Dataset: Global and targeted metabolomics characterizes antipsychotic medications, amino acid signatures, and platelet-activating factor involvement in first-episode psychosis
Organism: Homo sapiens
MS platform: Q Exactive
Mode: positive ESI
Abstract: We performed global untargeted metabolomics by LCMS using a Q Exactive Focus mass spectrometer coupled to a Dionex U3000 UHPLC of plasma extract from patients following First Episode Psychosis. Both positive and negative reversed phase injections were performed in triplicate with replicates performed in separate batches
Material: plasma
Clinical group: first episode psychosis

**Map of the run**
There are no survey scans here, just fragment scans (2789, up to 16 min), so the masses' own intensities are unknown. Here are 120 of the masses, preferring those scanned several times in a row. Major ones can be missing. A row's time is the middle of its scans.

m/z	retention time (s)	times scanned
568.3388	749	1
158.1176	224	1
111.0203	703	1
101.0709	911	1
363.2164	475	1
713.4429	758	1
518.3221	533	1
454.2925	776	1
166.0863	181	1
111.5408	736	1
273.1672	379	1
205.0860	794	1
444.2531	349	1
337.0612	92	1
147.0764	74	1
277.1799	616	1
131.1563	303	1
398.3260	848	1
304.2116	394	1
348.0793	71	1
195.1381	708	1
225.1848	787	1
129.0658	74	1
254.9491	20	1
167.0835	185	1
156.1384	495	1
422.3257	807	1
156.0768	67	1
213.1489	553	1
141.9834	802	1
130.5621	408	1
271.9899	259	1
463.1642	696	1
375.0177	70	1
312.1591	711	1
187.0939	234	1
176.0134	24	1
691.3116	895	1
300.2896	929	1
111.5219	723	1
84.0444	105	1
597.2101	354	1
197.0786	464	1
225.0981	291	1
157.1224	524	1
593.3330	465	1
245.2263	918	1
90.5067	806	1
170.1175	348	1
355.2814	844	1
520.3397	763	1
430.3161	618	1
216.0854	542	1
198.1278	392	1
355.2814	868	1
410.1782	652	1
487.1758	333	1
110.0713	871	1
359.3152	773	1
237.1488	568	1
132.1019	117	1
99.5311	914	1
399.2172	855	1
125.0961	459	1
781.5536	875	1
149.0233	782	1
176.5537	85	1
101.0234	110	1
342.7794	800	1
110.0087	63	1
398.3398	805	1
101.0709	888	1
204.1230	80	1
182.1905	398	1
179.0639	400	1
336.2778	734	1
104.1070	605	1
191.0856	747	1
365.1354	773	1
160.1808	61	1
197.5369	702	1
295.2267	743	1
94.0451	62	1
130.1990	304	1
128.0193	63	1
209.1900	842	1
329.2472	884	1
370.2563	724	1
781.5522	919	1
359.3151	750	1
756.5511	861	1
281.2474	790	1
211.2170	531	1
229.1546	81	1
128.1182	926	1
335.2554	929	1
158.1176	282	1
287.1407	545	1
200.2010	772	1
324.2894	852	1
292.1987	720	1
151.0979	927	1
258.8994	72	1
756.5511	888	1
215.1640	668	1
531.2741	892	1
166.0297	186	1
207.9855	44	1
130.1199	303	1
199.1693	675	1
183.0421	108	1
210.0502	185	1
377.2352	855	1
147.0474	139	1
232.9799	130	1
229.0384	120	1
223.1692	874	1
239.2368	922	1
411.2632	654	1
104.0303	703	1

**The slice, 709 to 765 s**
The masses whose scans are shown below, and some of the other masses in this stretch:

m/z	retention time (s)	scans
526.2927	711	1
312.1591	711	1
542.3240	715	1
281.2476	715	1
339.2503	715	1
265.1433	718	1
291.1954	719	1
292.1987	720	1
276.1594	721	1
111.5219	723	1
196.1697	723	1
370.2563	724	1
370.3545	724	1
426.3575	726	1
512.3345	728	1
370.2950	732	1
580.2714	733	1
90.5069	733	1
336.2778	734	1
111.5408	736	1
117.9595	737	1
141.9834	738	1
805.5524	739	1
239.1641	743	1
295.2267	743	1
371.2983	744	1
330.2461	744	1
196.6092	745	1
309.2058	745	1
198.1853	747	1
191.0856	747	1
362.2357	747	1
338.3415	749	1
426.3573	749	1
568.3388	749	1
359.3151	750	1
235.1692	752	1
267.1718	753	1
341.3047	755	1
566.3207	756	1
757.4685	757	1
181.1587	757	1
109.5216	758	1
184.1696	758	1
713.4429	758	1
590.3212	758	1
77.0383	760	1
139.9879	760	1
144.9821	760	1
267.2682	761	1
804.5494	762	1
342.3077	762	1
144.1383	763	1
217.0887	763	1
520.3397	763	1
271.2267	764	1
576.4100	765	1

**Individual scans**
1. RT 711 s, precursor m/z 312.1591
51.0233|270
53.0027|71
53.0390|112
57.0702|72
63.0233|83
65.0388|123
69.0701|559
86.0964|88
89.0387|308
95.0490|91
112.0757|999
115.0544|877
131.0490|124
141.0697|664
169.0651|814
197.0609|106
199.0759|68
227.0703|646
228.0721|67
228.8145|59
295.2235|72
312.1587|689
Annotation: Tentatively Piperettine, O=C(C=CC=CC=Cc1ccc2c(c1)OCO2)N1CCCCC1 (C19H21NO3, [M+H]+). Class: Benzodioxoles.
Chance of each structure for C19H21NO3 [M+H]+:
Piperettine, O=C(C=CC=CC=Cc1ccc2c(c1)OCO2)N1CCCCC1 63%
not listed 37%
Peaks:
51.0233: C4H3+
53.0027: C3HO+
53.0390: C4H5+
57.0702: C4H9+
63.0233: C5H3+
65.0388: C5H5+
69.0701: C5H9+
86.0964: C5H12N+
89.0387: C7H5+
95.0490: C6H7O+
112.0757: C6H10NO+
115.0544: C9H7+
131.0490: C9H7O+
141.0697: C11H9+
169.0651: C12H9O+
199.0759: C13H11O2+
227.0703: C14H11O3+
312.1587: precursor

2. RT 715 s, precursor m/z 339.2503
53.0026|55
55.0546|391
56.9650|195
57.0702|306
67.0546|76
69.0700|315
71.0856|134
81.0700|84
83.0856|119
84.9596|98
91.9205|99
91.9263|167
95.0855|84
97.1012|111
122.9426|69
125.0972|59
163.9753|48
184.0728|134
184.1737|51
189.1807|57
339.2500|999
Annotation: By mass alone: 97.1012 C7H13+, 95.0855 C7H11+, 83.0856 C6H11+, 81.0700 C6H9+, 71.0856 C5H11+, 69.0700 C5H9+, 67.0546 C5H7+, 57.0702 C4H9+, 55.0546 C4H7+.

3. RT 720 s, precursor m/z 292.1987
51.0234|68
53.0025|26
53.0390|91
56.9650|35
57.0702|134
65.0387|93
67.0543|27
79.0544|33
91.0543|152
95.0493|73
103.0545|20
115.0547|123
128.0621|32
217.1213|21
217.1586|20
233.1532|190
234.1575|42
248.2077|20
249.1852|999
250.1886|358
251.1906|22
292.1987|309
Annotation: Ion formula C18H27O3+; adduct and structure open. The selected precursor is its M+1 isotope peak.

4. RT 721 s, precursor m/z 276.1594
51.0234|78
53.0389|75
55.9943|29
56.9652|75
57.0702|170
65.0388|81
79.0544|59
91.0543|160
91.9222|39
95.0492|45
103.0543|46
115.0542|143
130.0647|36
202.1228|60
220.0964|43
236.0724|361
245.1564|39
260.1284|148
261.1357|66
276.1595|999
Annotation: C16H22NO3+; most likely C16H21NO3 as [M+H]+. No structure assigned. Class: Benzoxazoles.
Peaks:
51.0234: C4H3+
53.0389: C4H5+
57.0702: C4H9+
65.0388: C5H5+
79.0544: C6H7+
91.0543: C7H7+
95.0492: C6H7O+
103.0543: C8H7+
115.0542: C9H7+
130.0647: C9H8N+
202.1228: C13H16NO+
220.0964: C12H14NO3+
260.1284: C15H18NO3+
261.1357: C15H19NO3+•
276.1595: precursor

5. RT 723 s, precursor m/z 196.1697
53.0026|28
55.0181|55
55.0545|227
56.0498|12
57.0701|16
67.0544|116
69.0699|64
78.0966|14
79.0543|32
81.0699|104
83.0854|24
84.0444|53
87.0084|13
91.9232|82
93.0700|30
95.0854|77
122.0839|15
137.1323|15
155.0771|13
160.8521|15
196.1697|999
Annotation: C12H22NO+; most likely C12H21NO as [M+H]+. No structure assigned.
Chance of each structure for C12H21NO [M+H]+:
5-[(E)-oct-1-enyl]pyrrolidin-2-one, CCCCCCC=CC1CCC(=O)N1 16%
not listed 84%
Peaks:
53.0026: C3HO+
55.0181: C3H3O+
55.0545: C4H7+
56.0498: C3H6N+
57.0701: C4H9+
67.0544: C5H7+
69.0699: C5H9+
79.0543: C6H7+
81.0699: C6H9+
83.0854: C6H11+
84.0444: C4H6NO+
93.0700: C7H9+
95.0854: C7H11+
137.1323: C10H17+
196.1697: precursor

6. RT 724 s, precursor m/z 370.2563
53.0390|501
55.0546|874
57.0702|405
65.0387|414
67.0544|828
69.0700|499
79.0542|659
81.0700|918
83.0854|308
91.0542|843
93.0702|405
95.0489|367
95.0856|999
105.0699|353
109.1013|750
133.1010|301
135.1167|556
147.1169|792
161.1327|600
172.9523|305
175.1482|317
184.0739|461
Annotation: Candidate ion formulas, none certain: C18H37NNaO5+ 0.12. By mass alone: 161.1327 C12H17+, 147.1169 C11H15+, 135.1167 C10H15+, 133.1010 C10H13+, 109.1013 C8H13+, 105.0699 C8H9+, 95.0856 C7H11+, 95.0489 C6H7O+, 93.0702 C7H9+, 91.0542 C7H7+, 83.0854 C6H11+, 81.0700 C6H9+, 79.0542 C6H7+, 69.0700 C5H9+, 67.0544 C5H7+, 65.0387 C5H5+, 57.0702 C4H9+, 55.0546 C4H7+, 53.0390 C4H5+.

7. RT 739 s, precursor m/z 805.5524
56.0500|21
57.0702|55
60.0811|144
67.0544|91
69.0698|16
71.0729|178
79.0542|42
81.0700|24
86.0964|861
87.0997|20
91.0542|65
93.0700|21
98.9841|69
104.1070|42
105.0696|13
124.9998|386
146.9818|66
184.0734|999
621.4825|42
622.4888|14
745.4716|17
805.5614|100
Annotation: By mass alone: 91.0542 C7H7+, 86.0964 C5H12N+, 67.0544 C5H7+, 60.0811 C3H10N+, 57.0702 C4H9+.

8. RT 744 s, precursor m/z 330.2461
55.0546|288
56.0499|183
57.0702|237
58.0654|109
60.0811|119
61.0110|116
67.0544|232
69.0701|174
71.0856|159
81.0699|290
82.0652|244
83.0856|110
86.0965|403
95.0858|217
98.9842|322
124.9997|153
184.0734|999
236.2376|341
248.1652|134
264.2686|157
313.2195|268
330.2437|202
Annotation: Mass differences fit NH3 to 313.2195. By mass alone: 95.0858 C7H11+, 86.0965 C5H12N+, 83.0856 C6H11+, 82.0652 C5H8N+, 81.0699 C6H9+, 71.0856 C5H11+, 69.0701 C5H9+, 67.0544 C5H7+, 60.0811 C3H10N+, 58.0654 C3H8N+, 57.0702 C4H9+, 56.0499 C3H6N+, 55.0546 C4H7+.

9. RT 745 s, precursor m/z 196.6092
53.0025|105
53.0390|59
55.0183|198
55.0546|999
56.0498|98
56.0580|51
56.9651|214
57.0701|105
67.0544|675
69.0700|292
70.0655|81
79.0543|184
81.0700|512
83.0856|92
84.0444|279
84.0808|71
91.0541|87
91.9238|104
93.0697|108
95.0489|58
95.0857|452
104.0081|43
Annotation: No annotation.

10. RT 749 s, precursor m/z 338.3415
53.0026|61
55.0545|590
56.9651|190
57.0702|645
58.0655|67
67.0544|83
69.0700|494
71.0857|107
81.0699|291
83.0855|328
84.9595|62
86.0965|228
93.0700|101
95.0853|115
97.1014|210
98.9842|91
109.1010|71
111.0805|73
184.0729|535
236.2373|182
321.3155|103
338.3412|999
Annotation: Mass differences fit NH3 to 321.3155. By mass alone: 111.0805 C7H11O+, 109.1010 C8H13+, 97.1014 C7H13+, 95.0853 C7H11+, 93.0700 C7H9+, 86.0965 C5H12N+, 83.0855 C6H11+, 81.0699 C6H9+, 71.0857 C5H11+, 69.0700 C5H9+, 67.0544 C5H7+, 58.0655 C3H8N+, 57.0702 C4H9+, 55.0545 C4H7+.

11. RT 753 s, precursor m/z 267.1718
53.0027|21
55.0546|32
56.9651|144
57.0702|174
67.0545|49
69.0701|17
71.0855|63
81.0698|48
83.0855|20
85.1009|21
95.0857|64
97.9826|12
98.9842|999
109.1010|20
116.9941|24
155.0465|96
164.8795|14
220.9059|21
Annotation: [M+H]+ of C12H27O4P, probably Tributyl phosphate, CCCCOP(=O)(OCCCC)OCCCC. Class: Organic phosphoric acids and derivatives.
Chance of each structure for C12H27O4P [M+H]+:
Tributyl phosphate, CCCCOP(=O)(OCCCC)OCCCC 86%
not listed 14%
Peaks:
57.0702: C4H9+
67.0545: C5H7+
71.0855: C5H11+
81.0698: C6H9+
95.0857: C7H11+
98.9842: H4O4P+
155.0465: C4H12O4P+

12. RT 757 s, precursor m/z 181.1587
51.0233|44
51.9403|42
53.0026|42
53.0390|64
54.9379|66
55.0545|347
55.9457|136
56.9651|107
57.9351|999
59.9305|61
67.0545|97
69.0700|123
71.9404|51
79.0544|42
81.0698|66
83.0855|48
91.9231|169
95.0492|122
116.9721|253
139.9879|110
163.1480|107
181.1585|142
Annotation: Best ion formula, uncertain: C12H21O+. Some main peaks are unassigned, so the spectrum may be mixed.

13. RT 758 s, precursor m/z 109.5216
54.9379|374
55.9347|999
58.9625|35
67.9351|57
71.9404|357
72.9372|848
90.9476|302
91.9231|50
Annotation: Reads as inorganic or metal-containing ion.

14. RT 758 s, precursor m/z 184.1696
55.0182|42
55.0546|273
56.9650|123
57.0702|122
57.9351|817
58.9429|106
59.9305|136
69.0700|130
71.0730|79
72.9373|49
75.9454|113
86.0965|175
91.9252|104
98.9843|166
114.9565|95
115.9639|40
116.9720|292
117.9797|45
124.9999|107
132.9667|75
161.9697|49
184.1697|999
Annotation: Best ion formula, uncertain: C11H22NO+. Some main peaks are unassigned, so the spectrum may be mixed.

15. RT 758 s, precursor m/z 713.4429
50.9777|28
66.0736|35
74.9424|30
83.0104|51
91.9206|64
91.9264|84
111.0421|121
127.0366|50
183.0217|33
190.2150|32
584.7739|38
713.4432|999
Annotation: Best ion formula, uncertain: C36H66NaO12+. Another ion of the same compound would help confirm this.

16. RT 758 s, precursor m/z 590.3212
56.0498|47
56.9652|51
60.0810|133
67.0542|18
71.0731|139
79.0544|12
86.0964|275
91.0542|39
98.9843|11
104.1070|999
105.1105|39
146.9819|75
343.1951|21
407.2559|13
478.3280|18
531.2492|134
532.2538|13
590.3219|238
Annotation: Tentatively the lipid LPC 22:6 (C30H50NO7P, [M+Na]+).
Peaks:
56.0498: C3H6N+
60.0810: C3H10N+
86.0964: C5H12N+
104.1070: C5H14NO+
146.9819: C2H5NaO4P+
531.2492: C27H41NaO7P+
590.3219: precursor

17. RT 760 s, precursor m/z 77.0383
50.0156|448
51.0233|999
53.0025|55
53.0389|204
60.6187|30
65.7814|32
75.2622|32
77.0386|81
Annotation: Best ion formula, uncertain: C6H5+.
Chance of each structure for C6H6O [M+H-H2O]+:
Phenol, Oc1ccccc1 39%
not listed 61%
Peaks:
50.0156: C4H2+•
51.0233: C4H3+
77.0386: precursor

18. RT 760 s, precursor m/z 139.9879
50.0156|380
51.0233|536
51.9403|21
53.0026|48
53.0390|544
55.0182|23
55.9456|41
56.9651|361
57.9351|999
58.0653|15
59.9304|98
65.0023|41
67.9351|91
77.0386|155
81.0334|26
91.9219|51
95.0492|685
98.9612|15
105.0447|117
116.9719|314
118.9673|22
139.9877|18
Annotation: Unknown.

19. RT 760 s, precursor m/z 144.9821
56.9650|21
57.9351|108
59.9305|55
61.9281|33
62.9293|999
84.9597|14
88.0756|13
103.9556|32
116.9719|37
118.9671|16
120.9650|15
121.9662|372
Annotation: Reads as inorganic or metal-containing ion.

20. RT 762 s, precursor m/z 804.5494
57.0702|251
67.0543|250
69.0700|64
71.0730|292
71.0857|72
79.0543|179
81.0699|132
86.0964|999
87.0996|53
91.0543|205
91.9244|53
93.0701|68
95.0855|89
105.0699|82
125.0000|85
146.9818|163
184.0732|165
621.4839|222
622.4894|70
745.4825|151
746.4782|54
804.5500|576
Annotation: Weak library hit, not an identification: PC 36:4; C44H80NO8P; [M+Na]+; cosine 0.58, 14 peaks. By mass alone: 105.0699 C8H9+, 95.0855 C7H11+, 93.0701 C7H9+, 91.0543 C7H7+, 86.0964 C5H12N+, 81.0699 C6H9+, 79.0543 C6H7+, 71.0857 C5H11+, 69.0700 C5H9+, 67.0543 C5H7+, 57.0702 C4H9+.

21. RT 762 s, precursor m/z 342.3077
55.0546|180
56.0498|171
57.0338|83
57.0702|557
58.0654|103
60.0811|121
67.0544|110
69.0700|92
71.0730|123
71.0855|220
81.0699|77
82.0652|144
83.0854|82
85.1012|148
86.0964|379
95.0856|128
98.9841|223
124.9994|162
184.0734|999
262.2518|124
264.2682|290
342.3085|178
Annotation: By mass alone: 95.0856 C7H11+, 86.0964 C5H12N+, 85.1012 C6H13+, 83.0854 C6H11+, 82.0652 C5H8N+, 81.0699 C6H9+, 71.0855 C5H11+, 69.0700 C5H9+, 67.0544 C5H7+, 60.0811 C3H10N+, 58.0654 C3H8N+, 57.0702 C4H9+, 57.0338 C3H5O+, 56.0498 C3H6N+, 55.0546 C4H7+.

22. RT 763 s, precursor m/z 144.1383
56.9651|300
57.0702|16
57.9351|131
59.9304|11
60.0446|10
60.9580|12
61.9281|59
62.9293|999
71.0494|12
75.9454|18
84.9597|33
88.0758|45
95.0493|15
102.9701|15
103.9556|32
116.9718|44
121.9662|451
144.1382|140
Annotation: Ion formula C8H18NO+; adduct and structure open. A better scan would help confirm this. Some main peaks are unassigned, so the spectrum may be mixed.

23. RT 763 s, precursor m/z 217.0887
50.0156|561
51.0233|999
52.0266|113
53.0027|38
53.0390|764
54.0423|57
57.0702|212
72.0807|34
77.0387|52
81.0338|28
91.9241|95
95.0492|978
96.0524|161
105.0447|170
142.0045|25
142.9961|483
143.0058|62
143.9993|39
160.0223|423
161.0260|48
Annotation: Candidate ion formulas, none certain: C10H17O3S+ 0.14. By mass alone: 95.0492 C6H7O+, 57.0702 C4H9+, 53.0390 C4H5+, 51.0233 C4H3+.

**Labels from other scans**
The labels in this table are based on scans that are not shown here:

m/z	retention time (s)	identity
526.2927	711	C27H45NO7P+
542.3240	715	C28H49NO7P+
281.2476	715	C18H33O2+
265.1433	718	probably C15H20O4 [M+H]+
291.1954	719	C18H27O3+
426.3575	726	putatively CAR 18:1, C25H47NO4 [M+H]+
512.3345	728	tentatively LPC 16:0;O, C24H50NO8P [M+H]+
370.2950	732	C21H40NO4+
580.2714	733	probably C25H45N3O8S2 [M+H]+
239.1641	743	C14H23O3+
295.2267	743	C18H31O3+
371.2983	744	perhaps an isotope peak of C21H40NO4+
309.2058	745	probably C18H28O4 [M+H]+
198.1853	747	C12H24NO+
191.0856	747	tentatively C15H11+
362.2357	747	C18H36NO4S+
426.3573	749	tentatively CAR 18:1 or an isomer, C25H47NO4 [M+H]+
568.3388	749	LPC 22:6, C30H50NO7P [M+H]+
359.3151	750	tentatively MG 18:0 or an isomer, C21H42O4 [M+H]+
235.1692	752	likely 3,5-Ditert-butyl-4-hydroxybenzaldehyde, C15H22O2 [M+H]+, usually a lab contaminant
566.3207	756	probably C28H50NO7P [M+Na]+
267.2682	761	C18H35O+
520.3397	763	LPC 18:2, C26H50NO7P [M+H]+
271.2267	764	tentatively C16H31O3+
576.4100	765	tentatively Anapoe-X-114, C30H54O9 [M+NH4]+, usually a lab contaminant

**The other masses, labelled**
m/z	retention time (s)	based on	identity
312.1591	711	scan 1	tentatively Piperettine, C19H21NO3 [M+H]+
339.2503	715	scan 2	unassigned
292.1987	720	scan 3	perhaps an isotope peak of C18H27O3+
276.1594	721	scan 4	probably C16H21NO3 [M+H]+
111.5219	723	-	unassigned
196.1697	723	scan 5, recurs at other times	probably C12H21NO [M+H]+ (perhaps background, or a peak's tail)
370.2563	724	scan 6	unassigned
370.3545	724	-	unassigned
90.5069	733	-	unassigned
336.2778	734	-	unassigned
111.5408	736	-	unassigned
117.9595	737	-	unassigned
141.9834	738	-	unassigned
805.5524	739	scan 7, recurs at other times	unassigned (perhaps background, or a peak's tail)
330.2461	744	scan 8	unassigned
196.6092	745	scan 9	unassigned
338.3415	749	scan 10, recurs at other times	unassigned (perhaps background, or a peak's tail)
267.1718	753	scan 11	likely Tributyl phosphate, C12H27O4P [M+H]+, usually a lab contaminant
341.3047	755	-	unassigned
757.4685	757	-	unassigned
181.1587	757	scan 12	tentatively C12H21O+ (the spectrum may be mixed)
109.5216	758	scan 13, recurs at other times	probably an inorganic or metal-containing ion (perhaps background, or a peak's tail)
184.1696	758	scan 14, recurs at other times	tentatively C11H22NO+ (the spectrum may be mixed) (perhaps background, or a peak's tail)
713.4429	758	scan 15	tentatively C36H66NaO12+
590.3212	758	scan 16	tentatively LPC 22:6, C30H50NO7P [M+Na]+
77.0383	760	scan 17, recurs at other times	tentatively C6H5+ (perhaps background, or a peak's tail)
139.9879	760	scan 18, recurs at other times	unassigned (perhaps background, or a peak's tail)
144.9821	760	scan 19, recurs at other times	probably an inorganic or metal-containing ion (perhaps background, or a peak's tail)
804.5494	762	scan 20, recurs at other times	unassigned (perhaps background, or a peak's tail)
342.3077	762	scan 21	unassigned
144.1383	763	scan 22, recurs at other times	probably C8H18NO+ (the spectrum may be mixed) (perhaps background, or a peak's tail)
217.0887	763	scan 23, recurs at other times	unassigned (perhaps background, or a peak's tail)